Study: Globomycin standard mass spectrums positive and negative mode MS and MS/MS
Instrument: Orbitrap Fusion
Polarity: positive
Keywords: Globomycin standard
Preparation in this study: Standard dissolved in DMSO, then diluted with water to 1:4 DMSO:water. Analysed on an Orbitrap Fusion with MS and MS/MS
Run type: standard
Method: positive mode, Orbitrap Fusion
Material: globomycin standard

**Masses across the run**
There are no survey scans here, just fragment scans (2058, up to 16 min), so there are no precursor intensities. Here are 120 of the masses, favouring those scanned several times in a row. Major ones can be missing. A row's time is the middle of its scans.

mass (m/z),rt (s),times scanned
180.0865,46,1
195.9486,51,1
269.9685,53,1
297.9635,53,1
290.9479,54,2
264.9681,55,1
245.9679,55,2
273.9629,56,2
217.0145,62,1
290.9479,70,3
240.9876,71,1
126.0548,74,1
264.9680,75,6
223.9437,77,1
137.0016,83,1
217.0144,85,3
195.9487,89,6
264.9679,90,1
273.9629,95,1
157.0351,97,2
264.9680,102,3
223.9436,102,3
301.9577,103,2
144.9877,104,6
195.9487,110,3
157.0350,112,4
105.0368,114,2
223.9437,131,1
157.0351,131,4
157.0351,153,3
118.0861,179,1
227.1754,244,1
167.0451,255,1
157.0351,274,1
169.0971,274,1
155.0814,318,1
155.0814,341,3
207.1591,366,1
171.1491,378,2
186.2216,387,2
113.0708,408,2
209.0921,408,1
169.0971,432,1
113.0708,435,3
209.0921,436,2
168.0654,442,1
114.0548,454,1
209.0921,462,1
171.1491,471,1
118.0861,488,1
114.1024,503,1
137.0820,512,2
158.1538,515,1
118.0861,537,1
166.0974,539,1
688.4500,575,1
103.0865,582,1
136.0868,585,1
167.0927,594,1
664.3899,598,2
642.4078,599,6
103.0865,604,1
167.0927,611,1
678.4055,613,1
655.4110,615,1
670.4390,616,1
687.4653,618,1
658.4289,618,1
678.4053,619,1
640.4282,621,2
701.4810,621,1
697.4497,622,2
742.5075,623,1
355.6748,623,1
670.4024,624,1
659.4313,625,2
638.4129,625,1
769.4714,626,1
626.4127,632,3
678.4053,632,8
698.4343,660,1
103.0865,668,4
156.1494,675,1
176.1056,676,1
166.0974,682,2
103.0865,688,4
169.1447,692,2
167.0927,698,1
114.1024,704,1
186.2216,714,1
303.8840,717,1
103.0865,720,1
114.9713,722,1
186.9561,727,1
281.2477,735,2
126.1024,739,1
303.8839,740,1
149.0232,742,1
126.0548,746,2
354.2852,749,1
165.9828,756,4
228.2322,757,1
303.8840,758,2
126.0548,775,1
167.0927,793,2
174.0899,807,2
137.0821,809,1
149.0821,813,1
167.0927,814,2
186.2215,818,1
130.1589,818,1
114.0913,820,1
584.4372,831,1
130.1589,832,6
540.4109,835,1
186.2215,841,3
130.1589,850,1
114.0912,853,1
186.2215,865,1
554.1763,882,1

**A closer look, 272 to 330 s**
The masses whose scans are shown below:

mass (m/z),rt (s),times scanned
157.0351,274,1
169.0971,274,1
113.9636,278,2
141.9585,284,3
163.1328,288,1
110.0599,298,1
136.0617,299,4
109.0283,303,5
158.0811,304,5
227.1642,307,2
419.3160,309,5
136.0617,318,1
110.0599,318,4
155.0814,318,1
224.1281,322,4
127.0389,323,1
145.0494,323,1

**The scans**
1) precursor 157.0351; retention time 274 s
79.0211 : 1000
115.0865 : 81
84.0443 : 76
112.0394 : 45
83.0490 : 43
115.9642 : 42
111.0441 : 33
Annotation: Possibly a dimer of the ion at 79.0211. By mass alone: 84.0443 C4H6NO+.

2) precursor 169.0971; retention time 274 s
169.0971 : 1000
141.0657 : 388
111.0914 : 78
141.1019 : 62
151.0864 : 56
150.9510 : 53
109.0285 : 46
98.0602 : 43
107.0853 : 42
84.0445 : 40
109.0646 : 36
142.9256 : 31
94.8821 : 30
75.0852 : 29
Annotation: Composition C8H13N2O2+; not identified further. (p = 0.96).
Peak formulas, by exact mass:
  84.0445 = C4H6NO+ (loss of C4H7NO)
  98.0602 = C5H8NO+ (loss of C3H5NO)
  109.0285 = C6H5O2+ (loss of C2H8N2)
  109.0646 = C7H9O+ (loss of CH4N2O)
  111.0914 = C6H11N2+ (loss of C2H2O2)
  141.0657 = C6H9N2O2+ (loss of C2H4)
  141.1019 = C7H13N2O+ (loss of CO)
  151.0864 = C8H11N2O+ (loss of H2O)
  169.0971 = C8H13N2O2+ precursor

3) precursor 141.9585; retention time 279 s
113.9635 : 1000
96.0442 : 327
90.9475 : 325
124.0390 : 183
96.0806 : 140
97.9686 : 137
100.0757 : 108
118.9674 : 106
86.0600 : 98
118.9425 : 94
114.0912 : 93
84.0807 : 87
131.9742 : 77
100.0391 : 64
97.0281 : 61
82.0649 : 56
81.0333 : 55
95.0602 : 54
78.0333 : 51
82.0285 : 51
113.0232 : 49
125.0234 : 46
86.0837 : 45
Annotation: Precursor loses CO to 113.9635, CO2 to 97.9686.

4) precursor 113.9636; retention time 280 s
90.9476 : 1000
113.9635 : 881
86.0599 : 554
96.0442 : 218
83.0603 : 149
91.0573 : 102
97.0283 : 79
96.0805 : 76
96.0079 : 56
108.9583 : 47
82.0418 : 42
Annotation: Unassigned.

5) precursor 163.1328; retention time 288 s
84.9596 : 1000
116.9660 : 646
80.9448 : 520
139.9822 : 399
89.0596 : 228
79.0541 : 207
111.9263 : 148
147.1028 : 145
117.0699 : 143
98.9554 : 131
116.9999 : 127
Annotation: Best ion formula, uncertain: C8H19O3+. Some main peaks are unassigned, so the spectrum may be mixed.

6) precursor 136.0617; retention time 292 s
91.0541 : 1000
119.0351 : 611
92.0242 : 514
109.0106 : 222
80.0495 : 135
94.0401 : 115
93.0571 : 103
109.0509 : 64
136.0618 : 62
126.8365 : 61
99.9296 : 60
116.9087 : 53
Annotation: Composition C5H6N5+; not identified further.

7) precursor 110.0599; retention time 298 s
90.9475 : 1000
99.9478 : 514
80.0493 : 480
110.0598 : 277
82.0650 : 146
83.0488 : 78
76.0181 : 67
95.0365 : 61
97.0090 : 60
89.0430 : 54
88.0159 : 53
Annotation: C6H8NO+; most likely C6H7NO as [M+H]+. No structure assigned. Some main peaks are unassigned, so the spectrum may be mixed.

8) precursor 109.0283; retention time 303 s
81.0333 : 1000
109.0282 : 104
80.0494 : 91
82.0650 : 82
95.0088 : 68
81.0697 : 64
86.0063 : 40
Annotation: Composition C6H5O2+; not identified further. (p = 1.00).
Peak formulas, by exact mass:
  81.0333 = C5H5O+ (loss of CO)
  109.0282 = C6H5O2+ precursor
Ranked candidates:
  1,4-benzoquinone, O=C1C=CC(=O)C=C1 as [M+H]+ (0.23)
  1,2-Benzoquinone, O=C1C=CC=CC1=O as [M+H]+ (0.15)
  5-Hydroxymethyl-2-furancarboxaldehyde, O=Cc1ccc(CO)o1 as [M+H-H2O]+ (0.14)
  Pyrogallol, Oc1cccc(O)c1O as [M+H-H2O]+ (0.04)
  Hydroxyquinol, Oc1ccc(O)c(O)c1 as [M+H-H2O]+ (0.03)
  something else (0.41)

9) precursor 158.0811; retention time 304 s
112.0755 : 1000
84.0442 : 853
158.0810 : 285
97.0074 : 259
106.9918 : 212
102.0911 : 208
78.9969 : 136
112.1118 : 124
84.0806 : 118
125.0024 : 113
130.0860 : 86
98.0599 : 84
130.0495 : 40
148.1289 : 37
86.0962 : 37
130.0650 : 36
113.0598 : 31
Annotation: Composition C7H12NO3+; not identified further. (p = 1.00). Class: Carboxylic acids and derivatives.
Peak formulas, by exact mass:
  84.0442 = C4H6NO+ (loss of C3H6O2)
  84.0806 = C5H10N+ (loss of C2H2O3)
  98.0599 = C5H8NO+ (loss of C2H4O2)
  102.0911 = C5H12NO+ (loss of C2O2)
  112.0755 = C6H10NO+ (loss of CH2O2)
  130.0860 = C6H12NO2+ (loss of CO)
  158.0810 = C7H12NO3+ precursor
Ranked candidates:
  2-(ethylamino)pentanedioic acid, CCNC(CCC(=O)O)C(=O)O as [M+H-H2O]+ (0.10)
  1-ethyl-5-oxopyrrolidine-2-carboxylic acid, CCN1C(=O)CCC1C(=O)O as [M+H]+ (0.06)
  something else (0.84)

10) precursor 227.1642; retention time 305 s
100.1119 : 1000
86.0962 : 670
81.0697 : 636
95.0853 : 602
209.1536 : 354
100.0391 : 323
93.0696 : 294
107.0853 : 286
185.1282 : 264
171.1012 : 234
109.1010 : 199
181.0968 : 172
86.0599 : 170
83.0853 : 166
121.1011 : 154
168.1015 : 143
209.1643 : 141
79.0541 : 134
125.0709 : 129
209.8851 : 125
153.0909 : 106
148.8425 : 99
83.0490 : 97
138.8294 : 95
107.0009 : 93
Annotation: Precursor loses H2O to 209.1536, C4H8 to 171.1012. By mass alone: 171.1012 C9H15O3+, 121.1011 C9H13+, 109.1010 C8H13+, 107.0853 C8H11+, 95.0853 C7H11+, 93.0696 C7H9+, 83.0853 C6H11+, 83.0490 C5H7O+, 81.0697 C6H9+, 79.0541 C6H7+.

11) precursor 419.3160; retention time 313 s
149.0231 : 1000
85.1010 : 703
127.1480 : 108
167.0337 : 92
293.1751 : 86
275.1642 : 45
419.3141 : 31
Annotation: Likely Diisononyl phthalate, CC(C)CCCCCCOC(=O)c1ccccc1C(=O)OCCCCCCC(C)C or a close isomer (C26H42O4, [M+H]+). (p = 0.84). Class: Benzene and substituted derivatives.
Peak formulas, by exact mass:
  85.1010 = C6H13+
  127.1480 = C9H19+
  149.0231 = C8H5O3+
  167.0337 = C8H7O4+
  275.1642 = C17H23O3+ (loss of C9H20O)
  293.1751 = C17H25O4+ (loss of C9H18)
  419.3141 = C26H43O4+ precursor
Ranked candidates for C26H42O4 [M+H]+:
  Diisononyl phthalate, CC(C)CCCCCCOC(=O)c1ccccc1C(=O)OCCCCCCC(C)C (0.36)
  Bis(3,5,5-trimethylhexyl) phthalate, CC(CCOC(=O)c1ccccc1C(=O)OCCC(C)CC(C)(C)C)CC(C)(C)C (0.08)
  something else (0.56)

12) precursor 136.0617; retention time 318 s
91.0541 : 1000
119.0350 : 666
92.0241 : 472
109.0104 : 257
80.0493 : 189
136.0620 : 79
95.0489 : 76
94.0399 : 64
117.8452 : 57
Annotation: Composition C5H6N5+; not identified further.

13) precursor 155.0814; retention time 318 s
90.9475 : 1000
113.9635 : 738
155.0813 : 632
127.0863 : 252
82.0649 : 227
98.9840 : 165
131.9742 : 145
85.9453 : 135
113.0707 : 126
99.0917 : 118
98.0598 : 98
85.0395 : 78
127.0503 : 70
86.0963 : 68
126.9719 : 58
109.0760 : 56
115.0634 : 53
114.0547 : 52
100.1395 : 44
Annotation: C7H11N2O2+; most likely C7H10N2O2 as [M+H]+. No structure assigned. Some main peaks are unassigned, so the spectrum may be mixed.

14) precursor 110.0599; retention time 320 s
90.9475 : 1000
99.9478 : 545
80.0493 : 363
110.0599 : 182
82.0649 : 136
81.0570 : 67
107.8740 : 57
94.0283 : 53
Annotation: C6H8NO+; most likely C6H7NO as [M+H]+. No structure assigned. Some main peaks are unassigned, so the spectrum may be mixed.

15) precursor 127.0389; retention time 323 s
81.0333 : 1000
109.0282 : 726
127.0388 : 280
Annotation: Composition C6H7O3+; not identified further. (p = 1.00). Class: Phenols.
Peak formulas, by exact mass:
  81.0333 = C5H5O+ (loss of CH2O2)
  109.0282 = C6H5O2+ (loss of H2O)
  127.0388 = C6H7O3+ precursor

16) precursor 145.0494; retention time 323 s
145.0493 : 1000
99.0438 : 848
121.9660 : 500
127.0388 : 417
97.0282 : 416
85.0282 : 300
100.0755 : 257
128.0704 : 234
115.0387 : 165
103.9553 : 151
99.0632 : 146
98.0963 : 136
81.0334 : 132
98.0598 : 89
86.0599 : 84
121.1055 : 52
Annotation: Composition C6H9O4+; not identified further. This ion alone may not settle the call. (p = 0.97).
Peak formulas, by exact mass:
  81.0334 = C5H5O+ (loss of CH2O2 + H2O)
  85.0282 = C4H5O2+ (loss of C2H4O2)
  97.0282 = C5H5O2+ (loss of CH4O2)
  99.0438 = C5H7O2+ (loss of CH2O2)
  115.0387 = C5H7O3+ (loss of CH2O)
  127.0388 = C6H7O3+ (loss of H2O)
  145.0493 = C6H9O4+ precursor

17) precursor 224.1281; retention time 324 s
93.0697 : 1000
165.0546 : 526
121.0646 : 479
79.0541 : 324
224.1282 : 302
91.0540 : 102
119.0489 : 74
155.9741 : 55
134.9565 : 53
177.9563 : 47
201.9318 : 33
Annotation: Composition C12H18NO3+; not identified further. (p = 1.00).
Peak formulas, by exact mass:
  79.0541 = C6H7+ (loss of C6H11NO3)
  91.0540 = C7H7+ (loss of C5H11NO3)
  93.0697 = C7H9+ (loss of C5H9NO3)
  119.0489 = C8H7O+ (loss of C4H11NO2)
  121.0646 = C8H9O+ (loss of C4H9NO2)
  165.0546 = C9H9O3+ (loss of C3H9N)
  224.1282 = C12H18NO3+ precursor
Ranked candidates for C12H18NO3 [M]+:
  tyrosine betaine, C[N+](C)(C)C(Cc1ccc(O)cc1)C(=O)O (0.10)
  C[N+](C)(C)CC(OC(=O)O)c1ccccc1 (in silico) (0.05)
  something else (0.85)

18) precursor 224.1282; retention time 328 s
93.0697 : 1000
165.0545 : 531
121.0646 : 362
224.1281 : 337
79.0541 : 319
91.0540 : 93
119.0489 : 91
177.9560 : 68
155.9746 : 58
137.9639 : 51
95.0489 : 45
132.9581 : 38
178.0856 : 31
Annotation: Composition C12H18NO3+; not identified further. (p = 1.00).
Peak formulas, by exact mass:
  79.0541 = C6H7+ (loss of C6H11NO3)
  91.0540 = C7H7+ (loss of C5H11NO3)
  93.0697 = C7H9+ (loss of C5H9NO3)
  95.0489 = C6H7O+ (loss of C6H11NO2)
  119.0489 = C8H7O+ (loss of C4H11NO2)
  121.0646 = C8H9O+ (loss of C4H9NO2)
  165.0545 = C9H9O3+ (loss of C3H9N)
  224.1281 = C12H18NO3+ precursor
Ranked candidates for C12H18NO3 [M]+:
  tyrosine betaine, C[N+](C)(C)C(Cc1ccc(O)cc1)C(=O)O (0.10)
  C[N+](C)(C)CC(OC(=O)O)c1ccccc1 (in silico) (0.05)
  something else (0.85)

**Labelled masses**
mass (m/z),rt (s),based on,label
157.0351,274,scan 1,not assigned
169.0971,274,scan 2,C8H13N2O2+
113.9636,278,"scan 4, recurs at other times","not assigned (perhaps background, or a peak's tail)"
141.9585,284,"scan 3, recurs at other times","not assigned (perhaps background, or a peak's tail)"
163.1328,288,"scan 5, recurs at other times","tentatively C8H19O3+ (the spectrum may be mixed) (perhaps background, or a peak's tail)"
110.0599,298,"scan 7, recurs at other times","probably C6H7NO [M+H]+ (the spectrum may be mixed) (perhaps background, or a peak's tail)"
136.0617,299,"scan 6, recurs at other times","probably C5H6N5+ (perhaps background, or a peak's tail)"
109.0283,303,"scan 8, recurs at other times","C6H5O2+ (perhaps background, or a peak's tail)"
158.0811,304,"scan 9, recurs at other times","C7H12NO3+ (perhaps background, or a peak's tail)"
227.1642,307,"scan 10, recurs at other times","not assigned (perhaps background, or a peak's tail)"
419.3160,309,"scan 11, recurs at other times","likely Diisononyl phthalate or an isomer, C26H42O4 [M+H]+, usually a lab contaminant (perhaps background, or a peak's tail)"
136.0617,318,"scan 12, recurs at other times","probably C5H6N5+ (perhaps background, or a peak's tail)"
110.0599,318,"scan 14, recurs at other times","probably C6H7NO [M+H]+ (the spectrum may be mixed) (perhaps background, or a peak's tail)"
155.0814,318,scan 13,probably C7H10N2O2 [M+H]+ (the spectrum may be mixed)
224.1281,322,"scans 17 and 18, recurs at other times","C12H18NO3+ (perhaps background, or a peak's tail)"
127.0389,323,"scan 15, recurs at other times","C6H7O3+ (perhaps background, or a peak's tail)"
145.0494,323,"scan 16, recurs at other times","probably C6H9O4+ (perhaps background, or a peak's tail)"